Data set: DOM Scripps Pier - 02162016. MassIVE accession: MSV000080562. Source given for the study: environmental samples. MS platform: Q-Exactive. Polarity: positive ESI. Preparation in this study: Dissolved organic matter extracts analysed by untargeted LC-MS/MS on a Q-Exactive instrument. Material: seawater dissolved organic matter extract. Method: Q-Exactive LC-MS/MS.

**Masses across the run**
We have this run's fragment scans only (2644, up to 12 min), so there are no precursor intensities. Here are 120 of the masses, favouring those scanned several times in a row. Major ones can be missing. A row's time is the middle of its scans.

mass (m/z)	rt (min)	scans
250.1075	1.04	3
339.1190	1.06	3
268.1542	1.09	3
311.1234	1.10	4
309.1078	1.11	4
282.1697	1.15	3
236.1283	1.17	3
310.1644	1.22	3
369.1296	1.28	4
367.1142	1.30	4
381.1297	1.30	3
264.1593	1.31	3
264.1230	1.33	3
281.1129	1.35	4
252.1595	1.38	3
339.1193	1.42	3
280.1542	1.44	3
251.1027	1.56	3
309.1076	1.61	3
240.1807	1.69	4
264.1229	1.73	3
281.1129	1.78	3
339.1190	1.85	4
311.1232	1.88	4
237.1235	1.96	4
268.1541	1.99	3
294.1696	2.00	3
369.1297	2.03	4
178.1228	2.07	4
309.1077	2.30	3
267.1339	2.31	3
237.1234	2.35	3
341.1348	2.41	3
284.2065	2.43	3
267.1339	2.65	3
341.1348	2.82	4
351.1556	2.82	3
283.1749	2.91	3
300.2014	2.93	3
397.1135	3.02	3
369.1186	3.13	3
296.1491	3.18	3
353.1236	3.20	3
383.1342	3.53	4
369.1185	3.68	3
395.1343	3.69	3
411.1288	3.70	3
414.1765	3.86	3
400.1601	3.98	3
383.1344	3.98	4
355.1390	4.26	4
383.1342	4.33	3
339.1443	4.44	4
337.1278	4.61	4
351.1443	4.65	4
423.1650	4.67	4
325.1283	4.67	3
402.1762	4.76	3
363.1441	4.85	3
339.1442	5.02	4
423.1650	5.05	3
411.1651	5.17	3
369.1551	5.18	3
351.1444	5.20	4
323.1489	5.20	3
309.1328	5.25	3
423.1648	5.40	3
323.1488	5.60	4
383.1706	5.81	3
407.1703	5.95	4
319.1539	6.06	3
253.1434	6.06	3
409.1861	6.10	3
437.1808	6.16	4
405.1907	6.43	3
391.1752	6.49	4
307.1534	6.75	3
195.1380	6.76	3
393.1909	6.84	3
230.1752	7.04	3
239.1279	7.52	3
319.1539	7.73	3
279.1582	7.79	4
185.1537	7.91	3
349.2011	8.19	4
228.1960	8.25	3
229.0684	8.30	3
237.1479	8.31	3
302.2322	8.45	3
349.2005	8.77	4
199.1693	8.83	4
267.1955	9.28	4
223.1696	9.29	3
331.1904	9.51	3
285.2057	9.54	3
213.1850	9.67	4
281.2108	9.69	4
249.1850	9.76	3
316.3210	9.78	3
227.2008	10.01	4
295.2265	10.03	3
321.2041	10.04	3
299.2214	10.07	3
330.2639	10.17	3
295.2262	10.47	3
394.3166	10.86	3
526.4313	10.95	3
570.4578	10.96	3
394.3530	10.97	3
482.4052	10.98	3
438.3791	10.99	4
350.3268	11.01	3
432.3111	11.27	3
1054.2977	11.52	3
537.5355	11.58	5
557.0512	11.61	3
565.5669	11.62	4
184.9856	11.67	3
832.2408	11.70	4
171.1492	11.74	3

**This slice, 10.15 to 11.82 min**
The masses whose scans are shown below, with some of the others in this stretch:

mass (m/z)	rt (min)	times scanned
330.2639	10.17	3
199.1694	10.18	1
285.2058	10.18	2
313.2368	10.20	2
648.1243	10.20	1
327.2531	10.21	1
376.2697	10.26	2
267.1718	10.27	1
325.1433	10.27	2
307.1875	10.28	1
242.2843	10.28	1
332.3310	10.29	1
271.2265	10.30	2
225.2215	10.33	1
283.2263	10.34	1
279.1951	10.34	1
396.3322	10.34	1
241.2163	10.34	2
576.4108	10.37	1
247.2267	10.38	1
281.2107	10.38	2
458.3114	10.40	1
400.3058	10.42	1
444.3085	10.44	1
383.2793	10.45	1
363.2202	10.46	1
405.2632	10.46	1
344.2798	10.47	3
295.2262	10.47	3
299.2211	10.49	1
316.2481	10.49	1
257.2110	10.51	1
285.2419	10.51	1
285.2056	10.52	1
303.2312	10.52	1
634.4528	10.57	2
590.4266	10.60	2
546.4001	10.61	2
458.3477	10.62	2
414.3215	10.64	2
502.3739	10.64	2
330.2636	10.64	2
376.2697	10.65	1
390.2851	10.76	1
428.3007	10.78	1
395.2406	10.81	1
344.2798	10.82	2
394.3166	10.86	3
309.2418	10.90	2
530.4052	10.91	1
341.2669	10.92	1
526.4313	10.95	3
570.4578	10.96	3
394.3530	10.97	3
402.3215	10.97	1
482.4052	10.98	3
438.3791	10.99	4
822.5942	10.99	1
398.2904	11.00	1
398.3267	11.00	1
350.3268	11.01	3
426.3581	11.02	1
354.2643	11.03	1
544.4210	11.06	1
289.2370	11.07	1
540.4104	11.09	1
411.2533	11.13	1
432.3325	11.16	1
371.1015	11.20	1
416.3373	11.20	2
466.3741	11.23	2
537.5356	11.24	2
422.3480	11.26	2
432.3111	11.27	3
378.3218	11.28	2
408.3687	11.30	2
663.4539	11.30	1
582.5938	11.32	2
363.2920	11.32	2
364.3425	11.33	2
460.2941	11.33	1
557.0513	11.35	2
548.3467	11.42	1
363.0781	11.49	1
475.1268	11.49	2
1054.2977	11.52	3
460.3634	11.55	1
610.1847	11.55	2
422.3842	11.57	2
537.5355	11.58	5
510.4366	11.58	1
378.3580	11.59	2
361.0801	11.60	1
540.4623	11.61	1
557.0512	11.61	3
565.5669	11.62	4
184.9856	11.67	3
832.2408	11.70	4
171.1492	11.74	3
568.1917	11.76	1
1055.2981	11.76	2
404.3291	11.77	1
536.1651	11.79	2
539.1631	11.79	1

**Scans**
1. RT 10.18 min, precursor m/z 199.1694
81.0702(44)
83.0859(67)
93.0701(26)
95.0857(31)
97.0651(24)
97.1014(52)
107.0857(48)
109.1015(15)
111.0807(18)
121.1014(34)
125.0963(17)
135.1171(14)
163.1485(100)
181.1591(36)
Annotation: [M+H]+ of C12H22O2; best candidate, uncertain: 5-Dodecanolide, CCCCCCCC1CCCC(=O)O1. Confidence 0.69.
Peaks: m/z 81.0702 C6H9+ (loss of C6H14O2); m/z 83.0859 C6H11+ (loss of C6H12O2); m/z 93.0701 C7H9+; m/z 95.0857 C7H11+ (loss of C5H12O2); m/z 97.0651 C6H9O+ (loss of C6H14O); m/z 97.1014 C7H13+ (loss of C5H10O2); m/z 107.0857 C8H11+; m/z 109.1015 C8H13+ (loss of C4H10O2); m/z 111.0807 C7H11O+ (loss of C5H12O); m/z 121.1014 C9H13+; m/z 125.0963 C8H13O+ (loss of C4H10O); m/z 135.1171 C10H15+; m/z 163.1485 C12H19+ (loss of 2 H2O); m/z 181.1591 C12H21O+ (loss of H2O)
Possible structures for C12H22O2 [M+H]+ (probability): 5-Dodecanolide, CCCCCCCC1CCCC(=O)O1: 0.69; gamma-Dodecalactone, CCCCCCCCC1CCC(=O)O1: 0.05; 7-Hexyloxepan-2-one, CCCCCCC1CCCCC(=O)O1: 0.05; something else: 0.21

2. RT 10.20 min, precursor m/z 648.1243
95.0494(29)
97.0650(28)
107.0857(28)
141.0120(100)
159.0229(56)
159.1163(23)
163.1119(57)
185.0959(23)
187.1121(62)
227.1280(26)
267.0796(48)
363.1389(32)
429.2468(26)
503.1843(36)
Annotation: By mass alone: 163.1119 C11H15O+, 107.0857 C8H11+, 97.0650 C6H9O+, 95.0494 C6H7O+. No confident formula. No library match.

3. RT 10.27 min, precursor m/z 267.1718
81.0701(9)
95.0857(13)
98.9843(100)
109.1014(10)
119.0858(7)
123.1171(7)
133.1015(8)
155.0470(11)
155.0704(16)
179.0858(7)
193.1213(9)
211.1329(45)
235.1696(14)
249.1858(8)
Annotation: [M+H]+ of C12H27O4P; best candidate, uncertain: Tributyl phosphate, CCCCOP(=O)(OCCCC)OCCCC. Confidence 0.68. Likely class: Organic phosphoric acids and derivatives.
Peaks: m/z 81.0701 C6H9+; m/z 95.0857 C7H11+; m/z 98.9843 H4O4P+ (loss of C12H24); m/z 109.1014 C8H13+; m/z 119.0858 C9H11+; m/z 123.1171 C9H15+; m/z 133.1015 C10H13+; m/z 155.0470 C4H12O4P+ (loss of C8H16)
Possible structures for C12H27O4P [M+H]+ (probability): Tributyl phosphate, CCCCOP(=O)(OCCCC)OCCCC: 0.68; Triisobutyl phosphate, CC(C)COP(=O)(OCC(C)C)OCC(C)C: 0.06; tritert-butyl phosphate, CC(C)(C)OP(=O)(OC(C)(C)C)OC(C)(C)C: 0.03; something else: 0.23

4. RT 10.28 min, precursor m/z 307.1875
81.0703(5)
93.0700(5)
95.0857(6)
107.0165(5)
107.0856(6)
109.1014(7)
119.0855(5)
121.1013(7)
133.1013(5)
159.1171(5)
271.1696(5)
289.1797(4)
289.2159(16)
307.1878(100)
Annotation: Likely formula C16H28O4 ([M+Na]+, ion C16H28NaO4+). Confidence 0.88.
Peaks: m/z 81.0703 C6H9+; m/z 93.0700 C7H9+; m/z 95.0857 C7H11+; m/z 107.0856 C8H11+; m/z 109.1014 C8H13+ (loss of C8H15NaO4); m/z 119.0855 C9H11+; m/z 121.1013 C9H13+ (loss of C7H15NaO4); m/z 133.1013 C10H13+; m/z 159.1171 C12H15+; m/z 307.1878 precursor

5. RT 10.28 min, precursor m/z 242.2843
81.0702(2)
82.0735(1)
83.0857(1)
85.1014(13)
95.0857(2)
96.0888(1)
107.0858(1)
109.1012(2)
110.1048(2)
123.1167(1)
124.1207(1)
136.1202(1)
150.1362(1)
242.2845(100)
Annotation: The ion is C16H36N+.

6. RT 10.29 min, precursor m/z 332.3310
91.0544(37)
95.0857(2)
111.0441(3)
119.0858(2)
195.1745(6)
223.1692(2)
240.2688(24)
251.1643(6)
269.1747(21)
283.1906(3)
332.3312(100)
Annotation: [M]+ of C23H42N; probably Benzyl-dimethyl-tetradecylammonium, CCCCCCCCCCCCCC[N+](C)(C)Cc1ccccc1 or a near isomer. Confidence 0.87.
Peaks: m/z 91.0544 C7H7+; m/z 95.0857 C7H11+; m/z 119.0858 C9H11+; m/z 240.2688 C16H34N+ (loss of C7H8); m/z 332.3312 precursor
Possible structures for C23H42N [M]+ (probability): Benzyl-dimethyl-tetradecylammonium, CCCCCCCCCCCCCC[N+](C)(C)Cc1ccccc1: 0.18; something else: 0.82

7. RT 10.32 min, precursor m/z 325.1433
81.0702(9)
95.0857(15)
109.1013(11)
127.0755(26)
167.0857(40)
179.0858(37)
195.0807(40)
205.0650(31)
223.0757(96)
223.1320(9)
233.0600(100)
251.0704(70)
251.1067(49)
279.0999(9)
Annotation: Likely formula C20H20O4 ([M+H]+, ion C20H21O4+). Confidence 0.88.
Peaks: m/z 81.0702 C6H9+; m/z 95.0857 C7H11+; m/z 109.1013 C8H13+; m/z 127.0755 C7H11O2+ (loss of C13H10O2); m/z 167.0857 C13H11+ (loss of C7H10O4); m/z 179.0858 C14H11+ (loss of C6H10O4); m/z 195.0807 C14H11O+ (loss of C6H10O3); m/z 205.0650 C15H9O+ (loss of C5H12O3); m/z 223.0757 C15H11O2+ (loss of C5H10O2); m/z 251.0704 C16H11O3+ (loss of C4H10O); m/z 251.1067 C17H15O2+ (loss of C3H6O2)

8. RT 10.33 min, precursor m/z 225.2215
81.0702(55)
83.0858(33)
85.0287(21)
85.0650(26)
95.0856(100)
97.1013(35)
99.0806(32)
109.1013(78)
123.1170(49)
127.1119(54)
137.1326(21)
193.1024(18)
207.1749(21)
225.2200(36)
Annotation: Best ion formula, uncertain: C15H29O+. The call may need more than this one scan. Confidence 0.84.
Peaks: m/z 81.0702 C6H9+ (loss of C9H20O); m/z 83.0858 C6H11+ (loss of C9H18O); m/z 85.0650 C5H9O+ (loss of C10H20); m/z 95.0856 C7H11+ (loss of C8H18O); m/z 97.1013 C7H13+ (loss of C8H16O); m/z 99.0806 C6H11O+ (loss of C9H18); m/z 109.1013 C8H13+ (loss of C7H16O); m/z 123.1170 C9H15+ (loss of C6H14O); m/z 127.1119 C8H15O+ (loss of C7H14); m/z 137.1326 C10H17+ (loss of C5H12O); m/z 225.2200 precursor

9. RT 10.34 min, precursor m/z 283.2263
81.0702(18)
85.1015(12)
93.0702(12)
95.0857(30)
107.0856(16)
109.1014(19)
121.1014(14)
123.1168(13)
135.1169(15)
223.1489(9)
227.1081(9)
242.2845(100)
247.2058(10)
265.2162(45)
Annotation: Losses from the precursor: H2O to 265.2162. By mass alone: 135.1169 C10H15+, 123.1168 C9H15+, 121.1014 C9H13+, 109.1014 C8H13+, 107.0856 C8H11+, 95.0857 C7H11+, 93.0702 C7H9+, 85.1015 C6H13+, 81.0702 C6H9+. No confident formula. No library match.

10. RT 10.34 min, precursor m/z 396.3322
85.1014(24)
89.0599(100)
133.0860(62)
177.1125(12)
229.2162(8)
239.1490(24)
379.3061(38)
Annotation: [M+NH4]+ of C20H42O6; a weak lead is 2-[2-[2-[2-(2-decoxyethoxy)ethoxy]ethoxy]ethoxy]ethanol, CCCCCCCCCCOCCOCCOCCOCCOCCO or something close to it. Confidence 0.51. Likely class: Organooxygen compounds.
Peaks: m/z 85.1014 C6H13+; m/z 89.0599 C4H9O2+; m/z 133.0860 C6H13O3+; m/z 177.1125 C8H17O4+; m/z 239.1490 C10H23O6+ (loss of C10H23N); m/z 379.3061 C20H43O6+ (loss of NH3)

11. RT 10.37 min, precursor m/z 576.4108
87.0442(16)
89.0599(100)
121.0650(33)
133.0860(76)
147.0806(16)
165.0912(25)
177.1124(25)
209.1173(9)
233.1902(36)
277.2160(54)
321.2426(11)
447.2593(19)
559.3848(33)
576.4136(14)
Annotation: [M+NH4]+ of C30H54O9; best candidate, uncertain: Anapoe-X-114, CC(C)(C)CC(C)(C)c1ccc(OCCOCCOCCOCCOCCOCCOCCOCCO)cc1. Confidence 0.53.
Peaks: m/z 87.0442 C4H7O2+; m/z 89.0599 C4H9O2+; m/z 121.0650 C8H9O+; m/z 133.0860 C6H13O3+; m/z 147.0806 C10H11O+; m/z 165.0912 C10H13O2+; m/z 177.1124 C8H17O4+; m/z 209.1173 C12H17O3+; m/z 233.1902 C16H25O+; m/z 277.2160 C18H29O2+; m/z 447.2593 C22H39O9+ (loss of C8H19N); m/z 559.3848 C30H55O9+ (loss of NH3); m/z 576.4136 precursor
Possible structures for C30H54O9 [M+NH4]+ (probability): Anapoe-X-114, CC(C)(C)CC(C)(C)c1ccc(OCCOCCOCCOCCOCCOCCOCCOCCO)cc1: 0.53; CCCCCCCCc1ccc(OCCOCCOCCOCCOCCOCCOCCOCCO)cc1: 0.11; something else: 0.36

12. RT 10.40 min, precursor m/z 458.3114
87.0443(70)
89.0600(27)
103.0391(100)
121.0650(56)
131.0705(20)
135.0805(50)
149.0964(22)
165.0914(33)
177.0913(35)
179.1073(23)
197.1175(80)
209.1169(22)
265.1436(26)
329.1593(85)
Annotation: Likely formula C24H40O7 ([M+NH4]+, ion C24H44NO7+). Confidence 0.80.
Peaks: m/z 87.0443 C4H7O2+; m/z 103.0391 C4H7O3+; m/z 121.0650 C8H9O+; m/z 131.0705 C6H11O3+; m/z 135.0805 C9H11O+; m/z 149.0964 C10H13O+; m/z 165.0914 C10H13O2+; m/z 177.0913 C11H13O2+; m/z 179.1073 C11H15O2+; m/z 197.1175 C11H17O3+; m/z 209.1169 C12H17O3+; m/z 329.1593 C16H25O7+ (loss of C8H19N)
Possible structures for C24H40O7 [M+NH4]+ (probability): CC(C)(C)CC(C)(C)c1ccc(OCCOCCOCCOCCOCC(=O)O)cc1 (in silico): 0.12; CCCCCC(C)(C)c1ccc(OCCOCCOCCOCCOCC(=O)O)cc1: 0.10; something else: 0.78

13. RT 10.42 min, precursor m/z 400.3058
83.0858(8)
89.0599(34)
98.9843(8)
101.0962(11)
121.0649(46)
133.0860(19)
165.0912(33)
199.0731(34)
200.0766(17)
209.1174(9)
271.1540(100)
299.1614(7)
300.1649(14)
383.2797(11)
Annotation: [M+NH4]+ of C22H38O5; a weak lead is Triton X-45(n=4), CC(C)(C)CC(C)(C)c1ccc(OCCOCCOCCOCCO)cc1 or something close to it. Confidence 0.51.
Peaks: m/z 83.0858 C6H11+; m/z 101.0962 C6H13O+; m/z 121.0649 C8H9O+; m/z 165.0912 C10H13O2+; m/z 209.1174 C12H17O3+; m/z 271.1540 C14H23O5+ (loss of C8H19N); m/z 383.2797 C22H39O5+ (loss of NH3)
Possible structures for C22H38O5 [M+NH4]+ (probability): Triton X-45(n=4), CC(C)(C)CC(C)(C)c1ccc(OCCOCCOCCOCCO)cc1: 0.35; something else: 0.65

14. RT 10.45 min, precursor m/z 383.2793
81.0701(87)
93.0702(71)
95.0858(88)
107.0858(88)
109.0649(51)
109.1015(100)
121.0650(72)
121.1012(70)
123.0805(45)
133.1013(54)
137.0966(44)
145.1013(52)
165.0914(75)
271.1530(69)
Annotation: Appears at about the same time as scan 13, and the two masses fit one molecule, C22H38O5, as [M+NH4]+ there and [M+H]+ here. So this ion is probably C22H39O5+.
Peaks: m/z 81.0701 C6H9+; m/z 93.0702 C7H9+; m/z 95.0858 C7H11+; m/z 107.0858 C8H11+; m/z 109.0649 C7H9O+; m/z 109.1015 C8H13+; m/z 121.0650 C8H9O+; m/z 121.1012 C9H13+; m/z 123.0805 C8H11O+; m/z 133.1013 C10H13+; m/z 137.0966 C9H13O+; m/z 145.1013 C11H13+; m/z 165.0914 C10H13O2+

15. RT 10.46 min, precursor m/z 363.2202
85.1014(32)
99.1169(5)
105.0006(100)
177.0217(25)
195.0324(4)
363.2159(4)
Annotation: Likely formula C18H34O5S ([M+H]+, ion C18H35O5S+). Confidence 0.95.
Peaks: m/z 85.1014 C6H13+; m/z 99.1169 C7H15+; m/z 105.0006 C3H5O2S+; m/z 177.0217 C6H9O4S+ (loss of C12H26O); m/z 195.0324 C6H11O5S+ (loss of C12H24)
Possible structures for C18H34O5S [M+H]+ (probability): CCCCCCCCCCCCOC(=O)CCS(=O)CCC(=O)O (in silico): 0.12; something else: 0.88

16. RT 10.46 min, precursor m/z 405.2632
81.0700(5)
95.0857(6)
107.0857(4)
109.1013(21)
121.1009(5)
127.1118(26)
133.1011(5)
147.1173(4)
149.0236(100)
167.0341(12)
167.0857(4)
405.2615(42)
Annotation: Likely formula C24H36O5 ([M+H]+, ion C24H37O5+). Confidence 0.94. Likely class: Benzene and substituted derivatives.
Peaks: m/z 81.0700 C6H9+; m/z 95.0857 C7H11+; m/z 107.0857 C8H11+; m/z 109.1013 C8H13+; m/z 121.1009 C9H13+; m/z 127.1118 C8H15O+; m/z 133.1011 C10H13+; m/z 147.1173 C11H15+; m/z 149.0236 C8H5O3+; m/z 167.0341 C8H7O4+; m/z 167.0857 C13H11+; m/z 405.2615 precursor
Possible structures for C24H36O5 [M+H]+ (probability): 2-O-octanoyl 1-O-octyl benzene-1,2-dicarboxylate, CCCCCCCCOC(=O)c1ccccc1C(=O)OC(=O)CCCCCCC: 0.07; CCCCC(CC)COC(=O)c1ccccc1C(=O)OCC(CC)CCC(C)=O (in silico): 0.05; CCCCCCCCOC(=O)c1ccccc1C(=O)OCCCCCCCC=O (in silico): 0.03; something else: 0.85

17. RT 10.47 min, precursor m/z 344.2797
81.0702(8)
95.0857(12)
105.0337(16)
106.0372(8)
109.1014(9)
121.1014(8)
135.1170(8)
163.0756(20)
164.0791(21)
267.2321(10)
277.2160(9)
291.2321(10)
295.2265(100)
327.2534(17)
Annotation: The ion is C19H38NO4+. Confidence 1.00.
Peaks: m/z 81.0702 C6H9+; m/z 95.0857 C7H11+; m/z 105.0337 C7H5O+; m/z 109.1014 C8H13+; m/z 121.1014 C9H13+; m/z 135.1170 C10H15+; m/z 163.0756 C10H11O2+; m/z 267.2321 C17H31O2+ (loss of C2H7NO2); m/z 277.2160 C18H29O2+; m/z 291.2321 C19H31O2+ (loss of 2 H2O + NH3); m/z 295.2265 C18H31O3+; m/z 327.2534 C19H35O4+ (loss of NH3)

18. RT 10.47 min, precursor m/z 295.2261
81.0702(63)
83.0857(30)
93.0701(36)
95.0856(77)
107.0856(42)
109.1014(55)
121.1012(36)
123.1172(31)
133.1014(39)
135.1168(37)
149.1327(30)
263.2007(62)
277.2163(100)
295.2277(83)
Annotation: The ion is C18H31O3+. Confidence 1.00.
Peaks: m/z 81.0702 C6H9+; m/z 83.0857 C6H11+; m/z 93.0701 C7H9+; m/z 95.0856 C7H11+; m/z 107.0856 C8H11+ (loss of C10H20O3); m/z 109.1014 C8H13+ (loss of C10H18O3); m/z 121.1012 C9H13+ (loss of C9H18O3); m/z 123.1172 C9H15+ (loss of C9H16O3); m/z 133.1014 C10H13+ (loss of C8H18O3); m/z 135.1168 C10H15+ (loss of C8H16O3); m/z 149.1327 C11H17+ (loss of C7H14O3); m/z 263.2007 C17H27O2+ (loss of CH4O); m/z 277.2163 C18H29O2+ (loss of H2O); m/z 295.2277 precursor

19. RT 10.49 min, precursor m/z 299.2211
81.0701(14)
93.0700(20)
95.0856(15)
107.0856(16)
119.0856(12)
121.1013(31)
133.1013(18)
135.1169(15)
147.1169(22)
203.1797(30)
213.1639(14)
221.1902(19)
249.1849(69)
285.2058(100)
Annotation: Tentatively the lipid FA 16:2;O2 methyl ester (C17H30O4, [M+H]+). Confidence 0.54.
Peaks: m/z 81.0701 C6H9+; m/z 93.0700 C7H9+; m/z 95.0856 C7H11+; m/z 107.0856 C8H11+ (loss of C9H20O4); m/z 119.0856 C9H11+; m/z 121.1013 C9H13+ (loss of C8H18O4); m/z 133.1013 C10H13+; m/z 135.1169 C10H15+ (loss of C7H16O4); m/z 147.1169 C11H15+; m/z 203.1797 C15H23+; m/z 213.1639 C16H21+; m/z 221.1902 C15H25O+ (loss of C2H6O3); m/z 249.1849 C16H25O2+; m/z 285.2058 C16H29O4+ (loss of CH2)

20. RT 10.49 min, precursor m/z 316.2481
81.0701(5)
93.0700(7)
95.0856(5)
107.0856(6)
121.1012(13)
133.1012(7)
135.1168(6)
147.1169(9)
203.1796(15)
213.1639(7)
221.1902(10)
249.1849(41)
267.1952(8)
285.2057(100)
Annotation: Comes out with scan 19, and together they fit one molecule, C17H30O4, as [M+H]+ there and [M+NH4]+ here. So this ion is probably C17H34NO4+.
Peaks: m/z 81.0701 C6H9+; m/z 93.0700 C7H9+; m/z 95.0856 C7H11+; m/z 107.0856 C8H11+; m/z 121.1012 C9H13+; m/z 133.1012 C10H13+; m/z 135.1168 C10H15+; m/z 147.1169 C11H15+; m/z 203.1796 C15H23+; m/z 213.1639 C16H21+; m/z 221.1902 C15H25O+; m/z 249.1849 C16H25O2+; m/z 267.1952 C16H27O3+; m/z 285.2057 C16H29O4+ (loss of CH5N)

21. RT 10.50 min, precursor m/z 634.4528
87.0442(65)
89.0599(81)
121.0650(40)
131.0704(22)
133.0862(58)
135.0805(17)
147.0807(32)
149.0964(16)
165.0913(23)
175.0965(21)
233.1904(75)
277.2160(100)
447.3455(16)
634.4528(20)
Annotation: Likely formula C33H60O10 ([M+NH4]+, ion C33H64NO10+). Confidence 0.98.
Peaks: m/z 87.0442 C4H7O2+; m/z 89.0599 C4H9O2+; m/z 121.0650 C8H9O+; m/z 131.0704 C6H11O3+; m/z 133.0862 C6H13O3+; m/z 135.0805 C9H11O+; m/z 147.0807 C10H11O+; m/z 149.0964 C10H13O+; m/z 165.0913 C10H13O2+; m/z 175.0965 C8H15O4+; m/z 233.1904 C16H25O+; m/z 277.2160 C18H29O2+; m/z 634.4528 precursor
Possible structures for C33H60O10 [M+NH4]+ (probability): Nonoxynol-9, CCCCCCCCCc1ccc(OCCOCCOCCOCCOCCOCCOCCOCCOCCO)cc1: 0.14; COCCOCCOCCOCCOCCOCCOCCOCCOCCOc1ccc(C(C)(C)CC(C)(C)C)cc1 (in silico): 0.04; CCCCCCCCc1ccc(OCCOCCOCCOCCOCCOCCOCCOCCOCCOC)cc1: 0.04; something else: 0.78

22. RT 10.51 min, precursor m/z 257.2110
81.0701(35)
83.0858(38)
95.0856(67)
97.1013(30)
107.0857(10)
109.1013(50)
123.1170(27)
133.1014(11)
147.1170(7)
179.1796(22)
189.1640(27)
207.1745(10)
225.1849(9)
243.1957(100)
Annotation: Likely formula C15H28O3 ([M+H]+, ion C15H29O3+). Confidence 0.98.
Peaks: m/z 81.0701 C6H9+ (loss of C9H20O3); m/z 83.0858 C6H11+ (loss of C9H18O3); m/z 95.0856 C7H11+ (loss of C8H18O3); m/z 97.1013 C7H13+ (loss of C8H16O3); m/z 107.0857 C8H11+; m/z 109.1013 C8H13+ (loss of C7H16O3); m/z 123.1170 C9H15+ (loss of C6H14O3); m/z 133.1014 C10H13+; m/z 179.1796 C13H23+ (loss of C2H6O3); m/z 189.1640 C14H21+; m/z 207.1745 C14H23O+; m/z 225.1849 C14H25O2+ (loss of CH4O); m/z 243.1957 C14H27O3+ (loss of CH2)
Possible structures for C15H28O3 [M+H]+ (probability): methyl 12-oxotetradecanoate, CCC(=O)CCCCCCCCCCC(=O)OC: 0.15; something else: 0.85

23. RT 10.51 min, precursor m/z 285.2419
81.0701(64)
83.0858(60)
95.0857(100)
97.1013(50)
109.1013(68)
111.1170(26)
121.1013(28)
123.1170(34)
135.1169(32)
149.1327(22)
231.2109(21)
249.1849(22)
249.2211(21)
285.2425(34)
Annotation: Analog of 8-hydroxy-8-(3-octyloxiran-2-yl)octanoic acid (CCCCCCCCC1OC1C(O)CCCCCCC(=O)O); mass difference -30.0106, -CH2O. Likely C17H32O3, observed as [M+H]+. The link is tentative.
Peaks: m/z 81.0701 C6H9+; m/z 83.0858 C6H11+; m/z 95.0857 C7H11+ (loss of C10H22O3); m/z 97.1013 C7H13+ (loss of C10H20O3); m/z 109.1013 C8H13+ (loss of C9H20O3); m/z 111.1170 C8H15+ (loss of C9H18O3); m/z 121.1013 C9H13+; m/z 123.1170 C9H15+ (loss of C8H18O3); m/z 135.1169 C10H15+; m/z 149.1327 C11H17+; m/z 231.2109 C17H27+ (loss of 3 H2O); m/z 249.2211 C17H29O+ (loss of 2 H2O); m/z 285.2425 precursor

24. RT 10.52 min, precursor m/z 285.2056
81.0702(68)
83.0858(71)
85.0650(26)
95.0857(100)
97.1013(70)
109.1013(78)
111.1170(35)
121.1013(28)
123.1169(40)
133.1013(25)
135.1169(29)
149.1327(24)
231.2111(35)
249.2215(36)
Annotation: The ion is C16H29O4+. Confidence 1.00.
Peaks: m/z 81.0702 C6H9+; m/z 83.0858 C6H11+; m/z 85.0650 C5H9O+; m/z 95.0857 C7H11+ (loss of C9H18O4); m/z 97.1013 C7H13+ (loss of C9H16O4); m/z 109.1013 C8H13+ (loss of C8H16O4); m/z 111.1170 C8H15+ (loss of C8H14O4); m/z 121.1013 C9H13+ (loss of C7H16O4); m/z 123.1169 C9H15+ (loss of C7H14O4); m/z 133.1013 C10H13+; m/z 135.1169 C10H15+ (loss of C6H14O4); m/z 149.1327 C11H17+ (loss of C5H12O4)

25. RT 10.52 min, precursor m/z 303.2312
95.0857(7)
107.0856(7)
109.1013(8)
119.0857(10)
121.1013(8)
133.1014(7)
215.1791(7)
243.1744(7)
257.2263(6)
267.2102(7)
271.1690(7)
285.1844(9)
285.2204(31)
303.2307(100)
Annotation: The ion is C20H31O2+. Confidence 1.00.
Peaks: m/z 95.0857 C7H11+; m/z 107.0856 C8H11+ (loss of C12H20O2); m/z 109.1013 C8H13+ (loss of C12H18O2); m/z 119.0857 C9H11+ (loss of C11H20O2); m/z 121.1013 C9H13+ (loss of C11H18O2); m/z 133.1014 C10H13+ (loss of C10H18O2); m/z 215.1791 C16H23+ (loss of C4H8O2); m/z 243.1744 C17H23O+ (loss of C3H8O); m/z 257.2263 C19H29+ (loss of CH2O2); m/z 267.2102 C20H27+ (loss of 2 H2O); m/z 303.2307 precursor

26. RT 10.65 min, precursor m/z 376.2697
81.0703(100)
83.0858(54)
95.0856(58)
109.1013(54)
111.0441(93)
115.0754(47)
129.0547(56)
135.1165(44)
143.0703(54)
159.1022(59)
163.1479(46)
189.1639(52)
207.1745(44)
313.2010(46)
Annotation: Best ion formula, uncertain: C19H38NO6+. Confidence 0.53.
Peaks: m/z 81.0703 C6H9+; m/z 83.0858 C6H11+; m/z 95.0856 C7H11+; m/z 109.1013 C8H13+; m/z 111.0441 C6H7O2+; m/z 115.0754 C6H11O2+; m/z 129.0547 C6H9O3+; m/z 135.1165 C10H15+; m/z 143.0703 C7H11O3+; m/z 159.1022 C8H15O3+; m/z 163.1479 C12H19+; m/z 189.1639 C14H21+; m/z 313.2010 C17H29O5+

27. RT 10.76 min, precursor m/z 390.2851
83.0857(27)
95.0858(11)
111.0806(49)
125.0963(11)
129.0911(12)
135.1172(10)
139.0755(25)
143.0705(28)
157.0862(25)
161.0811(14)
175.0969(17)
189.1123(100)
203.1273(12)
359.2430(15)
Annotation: Likely formula C20H36O6 ([M+NH4]+, ion C20H40NO6+). Confidence 0.85.
Peaks: m/z 83.0857 C6H11+; m/z 95.0858 C7H11+; m/z 111.0806 C7H11O+; m/z 125.0963 C8H13O+; m/z 129.0911 C7H13O2+; m/z 135.1172 C10H15+; m/z 139.0755 C8H11O2+; m/z 143.0705 C7H11O3+; m/z 157.0862 C8H13O3+; m/z 161.0811 C7H13O4+; m/z 175.0969 C8H15O4+; m/z 189.1123 C9H17O4+; m/z 203.1273 C10H19O4+ (loss of C10H21NO2); m/z 359.2430 C19H35O6+ (loss of CH5N)

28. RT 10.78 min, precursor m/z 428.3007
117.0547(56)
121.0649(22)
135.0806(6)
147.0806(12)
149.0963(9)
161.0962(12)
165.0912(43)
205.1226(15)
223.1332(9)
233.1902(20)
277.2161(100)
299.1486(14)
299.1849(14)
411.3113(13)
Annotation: Likely formula C23H38O6 ([M+NH4]+, ion C23H42NO6+). Confidence 0.79.
Peaks: m/z 117.0547 C5H9O3+; m/z 121.0649 C8H9O+; m/z 135.0806 C9H11O+; m/z 147.0806 C10H11O+; m/z 149.0963 C10H13O+; m/z 161.0962 C11H13O+; m/z 165.0912 C10H13O2+; m/z 205.1226 C13H17O2+; m/z 223.1332 C13H19O3+; m/z 233.1902 C16H25O+ (loss of C7H17NO5); m/z 277.2161 C18H29O2+ (loss of C5H13NO4); m/z 299.1486 C15H23O6+ (loss of C8H19N); m/z 299.1849 C16H27O5+ (loss of C7H15NO)

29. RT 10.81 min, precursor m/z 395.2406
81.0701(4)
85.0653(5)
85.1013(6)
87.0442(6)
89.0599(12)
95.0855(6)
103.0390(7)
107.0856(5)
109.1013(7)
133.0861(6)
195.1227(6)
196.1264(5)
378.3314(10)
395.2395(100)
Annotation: Appears at about the same time as scan 27, and together they fit one molecule, C20H36O6, as [M+NH4]+ there and [M+Na]+ here. So this ion is probably C20H36NaO6+.
Peaks: m/z 81.0701 C6H9+; m/z 85.0653 C5H9O+; m/z 85.1013 C6H13+; m/z 87.0442 C4H7O2+; m/z 89.0599 C4H9O2+; m/z 95.0855 C7H11+; m/z 103.0390 C4H7O3+; m/z 107.0856 C8H11+; m/z 109.1013 C8H13+; m/z 133.0861 C6H13O3+; m/z 195.1227 C8H19O5+; m/z 395.2395 precursor

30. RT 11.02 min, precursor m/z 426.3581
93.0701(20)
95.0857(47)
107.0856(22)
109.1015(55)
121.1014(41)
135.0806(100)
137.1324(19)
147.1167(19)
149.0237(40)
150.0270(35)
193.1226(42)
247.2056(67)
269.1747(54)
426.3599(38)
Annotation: Best ion formula, uncertain: C25H48NO4+. Confidence 0.57.
Peaks: m/z 93.0701 C7H9+; m/z 95.0857 C7H11+; m/z 107.0856 C8H11+; m/z 109.1015 C8H13+; m/z 121.1014 C9H13+; m/z 135.0806 C9H11O+; m/z 137.1324 C10H17+; m/z 147.1167 C11H15+; m/z 193.1226 C12H17O2+; m/z 269.1747 C15H25O4+ (loss of C10H23N); m/z 426.3599 precursor

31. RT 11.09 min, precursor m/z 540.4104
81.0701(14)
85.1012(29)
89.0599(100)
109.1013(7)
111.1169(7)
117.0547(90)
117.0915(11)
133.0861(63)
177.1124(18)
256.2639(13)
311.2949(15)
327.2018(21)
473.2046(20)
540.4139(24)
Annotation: [M+NH4]+ of C27H54O9; a weak lead is CCCCCCCCCCCCOCCOCCOCCOCCOCCOCCOCC(=O)OC or something close to it. Confidence 0.50.
Peaks: m/z 81.0701 C6H9+; m/z 85.1012 C6H13+; m/z 89.0599 C4H9O2+; m/z 109.1013 C8H13+; m/z 111.1169 C8H15+; m/z 117.0547 C5H9O3+; m/z 117.0915 C6H13O2+; m/z 133.0861 C6H13O3+; m/z 177.1124 C8H17O4+; m/z 256.2639 C16H34NO+; m/z 327.2018 C14H31O8+; m/z 540.4139 precursor

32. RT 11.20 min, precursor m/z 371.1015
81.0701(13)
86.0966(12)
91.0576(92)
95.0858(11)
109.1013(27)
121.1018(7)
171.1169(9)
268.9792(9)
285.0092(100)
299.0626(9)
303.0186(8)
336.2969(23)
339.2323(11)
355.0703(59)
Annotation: By mass alone: 121.1018 C9H13+, 109.1013 C8H13+, 95.0858 C7H11+, 86.0966 C5H12N+, 81.0701 C6H9+. No confident formula. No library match.

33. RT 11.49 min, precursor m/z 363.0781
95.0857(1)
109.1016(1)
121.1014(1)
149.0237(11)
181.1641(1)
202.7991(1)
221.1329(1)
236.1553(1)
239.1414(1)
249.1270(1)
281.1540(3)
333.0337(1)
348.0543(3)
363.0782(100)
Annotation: By mass alone: 121.1014 C9H13+, 109.1016 C8H13+, 95.0857 C7H11+. Candidate ion formulas, none certain: C21H16O4P+ 0.17. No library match.

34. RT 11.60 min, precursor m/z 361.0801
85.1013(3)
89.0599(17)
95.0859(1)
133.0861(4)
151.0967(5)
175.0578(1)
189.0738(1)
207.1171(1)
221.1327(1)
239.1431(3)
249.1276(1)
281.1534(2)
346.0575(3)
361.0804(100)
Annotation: By mass alone: 151.0967 C6H15O4+, 133.0861 C6H13O3+, 95.0859 C7H11+, 89.0599 C4H9O2+, 85.1013 C6H13+. Possible markers: 133.0861 (polyethylene glycol unit), 89.0599 (polyethylene glycol unit). No confident formula. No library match.

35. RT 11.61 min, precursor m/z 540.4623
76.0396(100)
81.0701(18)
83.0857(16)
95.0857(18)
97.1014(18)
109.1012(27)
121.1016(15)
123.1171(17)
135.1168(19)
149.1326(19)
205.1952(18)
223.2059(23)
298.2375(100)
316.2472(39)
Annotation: [M+H]+ of C32H61NO5; a weak lead is CC(C)CCCCCCCCCCCC(=O)OC(CCCCCCCCCC(C)C)CC(=O)NCC(=O)O or something close to it. Confidence 0.52.
Peaks: m/z 76.0396 C2H6NO2+; m/z 81.0701 C6H9+; m/z 83.0857 C6H11+; m/z 95.0857 C7H11+; m/z 97.1014 C7H13+; m/z 109.1012 C8H13+; m/z 121.1016 C9H13+; m/z 123.1171 C9H15+; m/z 135.1168 C10H15+; m/z 149.1326 C11H17+; m/z 205.1952 C15H25+; m/z 223.2059 C15H27O+; m/z 298.2375 C17H32NO3+
Possible structures for C32H61NO5 [M+H]+ (probability): CC(C)CCCCCCCCCCCC(=O)OC(CCCCCCCCCC(C)C)CC(=O)NCC(=O)O: 0.36; 2-(8-pentadecanoyloxypentadecanoylamino)acetic acid, CCCCCCCCCCCCCCC(=O)OC(CCCCCCC)CCCCCCC(=O)NCC(=O)O: 0.06; CC(C)CCCCCCCCCCC(=O)OC(CCCCCCCCCCC(C)C)CC(=O)NCC(=O)O: 0.04; something else: 0.54

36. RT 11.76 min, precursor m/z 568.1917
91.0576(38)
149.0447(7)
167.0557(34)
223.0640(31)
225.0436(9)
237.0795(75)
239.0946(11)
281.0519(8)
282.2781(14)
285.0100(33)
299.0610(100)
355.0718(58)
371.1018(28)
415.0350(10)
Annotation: Reads as siloxane background ion. Confidence 0.95.

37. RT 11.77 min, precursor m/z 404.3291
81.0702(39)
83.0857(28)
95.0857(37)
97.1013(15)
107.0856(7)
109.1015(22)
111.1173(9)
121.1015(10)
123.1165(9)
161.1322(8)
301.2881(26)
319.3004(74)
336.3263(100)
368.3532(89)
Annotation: Best ion formula, uncertain: C23H47ClNO2+. Confidence 0.52.
Peaks: m/z 81.0702 C6H9+; m/z 83.0857 C6H11+; m/z 95.0857 C7H11+; m/z 97.1013 C7H13+; m/z 107.0856 C8H11+; m/z 109.1015 C8H13+; m/z 111.1173 C8H15+; m/z 121.1015 C9H13+; m/z 123.1165 C9H15+; m/z 161.1322 C12H17+; m/z 336.3263 C22H42NO+; m/z 368.3532 C23H46NO2+ (loss of HCl)

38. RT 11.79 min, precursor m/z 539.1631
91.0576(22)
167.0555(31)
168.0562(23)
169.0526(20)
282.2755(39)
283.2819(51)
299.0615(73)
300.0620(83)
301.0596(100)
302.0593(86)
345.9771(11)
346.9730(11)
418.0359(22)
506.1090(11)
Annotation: By mass alone: 168.0562 C10H6N3+. No confident formula. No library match.

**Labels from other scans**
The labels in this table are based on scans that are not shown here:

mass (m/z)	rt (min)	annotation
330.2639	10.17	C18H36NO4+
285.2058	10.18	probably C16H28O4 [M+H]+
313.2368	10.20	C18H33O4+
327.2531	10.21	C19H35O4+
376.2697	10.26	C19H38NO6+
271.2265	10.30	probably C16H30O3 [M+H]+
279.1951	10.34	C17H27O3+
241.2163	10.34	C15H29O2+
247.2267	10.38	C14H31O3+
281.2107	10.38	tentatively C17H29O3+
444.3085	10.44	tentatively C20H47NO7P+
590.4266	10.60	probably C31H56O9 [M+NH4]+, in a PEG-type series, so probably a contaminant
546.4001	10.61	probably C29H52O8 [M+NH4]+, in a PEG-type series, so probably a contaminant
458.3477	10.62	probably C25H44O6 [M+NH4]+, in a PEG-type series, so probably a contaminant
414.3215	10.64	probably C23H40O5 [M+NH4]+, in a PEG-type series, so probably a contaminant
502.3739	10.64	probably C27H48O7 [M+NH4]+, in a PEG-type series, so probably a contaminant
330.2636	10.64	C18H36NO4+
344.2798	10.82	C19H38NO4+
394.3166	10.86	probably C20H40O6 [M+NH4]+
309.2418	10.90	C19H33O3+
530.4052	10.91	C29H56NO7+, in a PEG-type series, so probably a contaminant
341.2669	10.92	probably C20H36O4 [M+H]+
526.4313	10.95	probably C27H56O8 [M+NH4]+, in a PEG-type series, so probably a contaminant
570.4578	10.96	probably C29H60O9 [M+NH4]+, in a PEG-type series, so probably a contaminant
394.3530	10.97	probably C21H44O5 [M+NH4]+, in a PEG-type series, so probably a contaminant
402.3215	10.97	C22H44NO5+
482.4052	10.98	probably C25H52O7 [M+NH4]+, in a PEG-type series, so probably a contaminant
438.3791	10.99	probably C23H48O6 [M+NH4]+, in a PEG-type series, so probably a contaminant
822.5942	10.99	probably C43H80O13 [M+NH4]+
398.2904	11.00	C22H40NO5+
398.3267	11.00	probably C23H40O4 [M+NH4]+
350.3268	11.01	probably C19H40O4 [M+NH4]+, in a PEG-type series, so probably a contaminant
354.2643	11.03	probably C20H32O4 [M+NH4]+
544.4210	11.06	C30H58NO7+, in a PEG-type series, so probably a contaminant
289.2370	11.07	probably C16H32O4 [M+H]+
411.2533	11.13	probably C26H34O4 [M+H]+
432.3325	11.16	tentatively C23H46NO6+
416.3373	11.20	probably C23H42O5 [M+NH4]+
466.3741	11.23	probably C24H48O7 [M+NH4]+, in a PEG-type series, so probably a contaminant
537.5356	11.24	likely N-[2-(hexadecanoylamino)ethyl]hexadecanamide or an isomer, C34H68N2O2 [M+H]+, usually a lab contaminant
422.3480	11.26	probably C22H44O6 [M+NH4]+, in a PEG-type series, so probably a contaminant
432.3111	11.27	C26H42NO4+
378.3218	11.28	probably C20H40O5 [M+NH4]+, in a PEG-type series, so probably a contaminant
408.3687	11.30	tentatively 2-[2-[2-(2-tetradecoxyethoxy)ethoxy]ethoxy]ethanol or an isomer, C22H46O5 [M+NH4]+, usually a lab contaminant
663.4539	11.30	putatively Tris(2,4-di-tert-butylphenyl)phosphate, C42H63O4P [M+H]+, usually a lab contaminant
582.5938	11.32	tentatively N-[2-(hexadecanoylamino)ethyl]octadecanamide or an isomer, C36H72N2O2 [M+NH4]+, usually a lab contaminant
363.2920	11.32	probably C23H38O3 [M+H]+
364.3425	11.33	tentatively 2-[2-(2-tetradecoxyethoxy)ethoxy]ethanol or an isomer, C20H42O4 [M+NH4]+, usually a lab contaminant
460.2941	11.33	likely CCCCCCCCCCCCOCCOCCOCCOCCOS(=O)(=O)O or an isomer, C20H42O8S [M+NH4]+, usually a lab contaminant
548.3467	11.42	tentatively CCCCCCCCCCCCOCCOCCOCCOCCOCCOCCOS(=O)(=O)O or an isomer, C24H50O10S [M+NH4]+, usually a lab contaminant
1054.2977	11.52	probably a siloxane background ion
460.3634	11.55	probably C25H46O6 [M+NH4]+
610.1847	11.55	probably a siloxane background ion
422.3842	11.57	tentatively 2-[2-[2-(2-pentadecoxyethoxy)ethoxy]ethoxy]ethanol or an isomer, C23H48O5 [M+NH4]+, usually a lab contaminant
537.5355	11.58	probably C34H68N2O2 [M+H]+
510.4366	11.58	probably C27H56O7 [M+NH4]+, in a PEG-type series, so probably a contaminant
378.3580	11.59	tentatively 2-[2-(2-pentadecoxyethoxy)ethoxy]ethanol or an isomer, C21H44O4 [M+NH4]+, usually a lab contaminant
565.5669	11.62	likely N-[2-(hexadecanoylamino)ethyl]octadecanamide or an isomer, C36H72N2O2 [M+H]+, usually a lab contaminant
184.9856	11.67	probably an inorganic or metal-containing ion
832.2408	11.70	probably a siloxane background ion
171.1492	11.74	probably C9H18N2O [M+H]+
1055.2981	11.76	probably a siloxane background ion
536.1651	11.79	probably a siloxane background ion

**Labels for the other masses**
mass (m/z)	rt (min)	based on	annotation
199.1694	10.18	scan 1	tentatively 5-Dodecanolide, C12H22O2 [M+H]+
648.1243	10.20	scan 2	unassigned
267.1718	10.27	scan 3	tentatively Tributyl phosphate, C12H27O4P [M+H]+, usually a lab contaminant
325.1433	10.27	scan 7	probably C20H20O4 [M+H]+
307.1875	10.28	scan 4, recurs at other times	probably C16H28O4 [M+Na]+ (perhaps background, or a peak's tail)
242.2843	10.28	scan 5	probably C16H36N+
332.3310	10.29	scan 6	likely Benzyl-dimethyl-tetradecylammonium or an isomer, C23H42N [M]+, usually a lab contaminant
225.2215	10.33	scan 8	tentatively C15H29O+
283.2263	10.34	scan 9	unassigned
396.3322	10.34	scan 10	tentatively 2-[2-[2-[2-(2-decoxyethoxy)ethoxy]ethoxy]ethoxy]ethanol or an isomer, C20H42O6 [M+NH4]+, usually a lab contaminant
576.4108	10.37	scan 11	tentatively Anapoe-X-114, C30H54O9 [M+NH4]+, usually a lab contaminant
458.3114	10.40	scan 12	probably C24H40O7 [M+NH4]+
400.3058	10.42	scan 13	tentatively Triton X-45(n=4) or an isomer, C22H38O5 [M+NH4]+, usually a lab contaminant
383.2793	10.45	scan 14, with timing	probably [M+H]+ of the molecule that gives 400.3058 (tentatively Triton X-45(n=4) or an isomer), usually a lab contaminant
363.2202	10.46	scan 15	probably C18H34O5S [M+H]+
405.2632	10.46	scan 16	probably C24H36O5 [M+H]+
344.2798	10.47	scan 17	C19H38NO4+
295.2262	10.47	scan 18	C18H31O3+
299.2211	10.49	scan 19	tentatively FA 16:2;O2 methyl ester, C17H30O4 [M+H]+
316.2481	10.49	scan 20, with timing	probably [M+NH4]+ of the molecule that gives 299.2211 (tentatively FA 16:2;O2 methyl ester)
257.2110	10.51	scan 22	probably C15H28O3 [M+H]+
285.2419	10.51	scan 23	probably C17H32O3 [M+H]+
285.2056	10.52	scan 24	C16H29O4+
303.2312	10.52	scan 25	C20H31O2+
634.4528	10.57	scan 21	probably C33H60O10 [M+NH4]+, in a PEG-type series, so probably a contaminant
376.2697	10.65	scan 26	tentatively C19H38NO6+
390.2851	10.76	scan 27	probably C20H36O6 [M+NH4]+
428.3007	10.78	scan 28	probably C23H38O6 [M+NH4]+
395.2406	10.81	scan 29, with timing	probably [M+Na]+ of the molecule that gives 390.2851 (C20H36O6)
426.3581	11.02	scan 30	tentatively C25H48NO4+
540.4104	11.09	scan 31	tentatively CCCCCCCCCCCCOCCOCCOCCOCCOCCOCCOCC(=O)OC or an isomer, C27H54O9 [M+NH4]+, usually a lab contaminant
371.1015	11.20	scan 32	unassigned
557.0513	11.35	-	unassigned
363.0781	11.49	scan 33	unassigned
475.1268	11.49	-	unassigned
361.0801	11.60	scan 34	unassigned
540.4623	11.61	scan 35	tentatively CC(C)CCCCCCCCCCCC(=O)OC(CCCCCCCCCC(C)C)CC(=O)NCC(=O)O or an isomer, C32H61NO5 [M+H]+
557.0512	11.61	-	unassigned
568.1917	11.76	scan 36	probably a siloxane background ion
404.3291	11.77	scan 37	tentatively C23H47ClNO2+
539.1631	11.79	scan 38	unassigned

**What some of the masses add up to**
- At 10.42 min, 2 masses probably come from one molecule, tentatively Triton X-45(n=4) or an isomer (C22H38O5), usually a lab contaminant: 400.3058 [M+NH4]+ and 383.2793 [M+H]+.
- At 10.49 min, 2 masses probably come from one molecule, tentatively FA 16:2;O2 methyl ester (C17H30O4): 299.2211 [M+H]+ and 316.2481 [M+NH4]+.
- At 10.76 min, 2 masses probably come from one molecule, C20H36O6: 390.2851 [M+NH4]+ and 395.2406 [M+Na]+.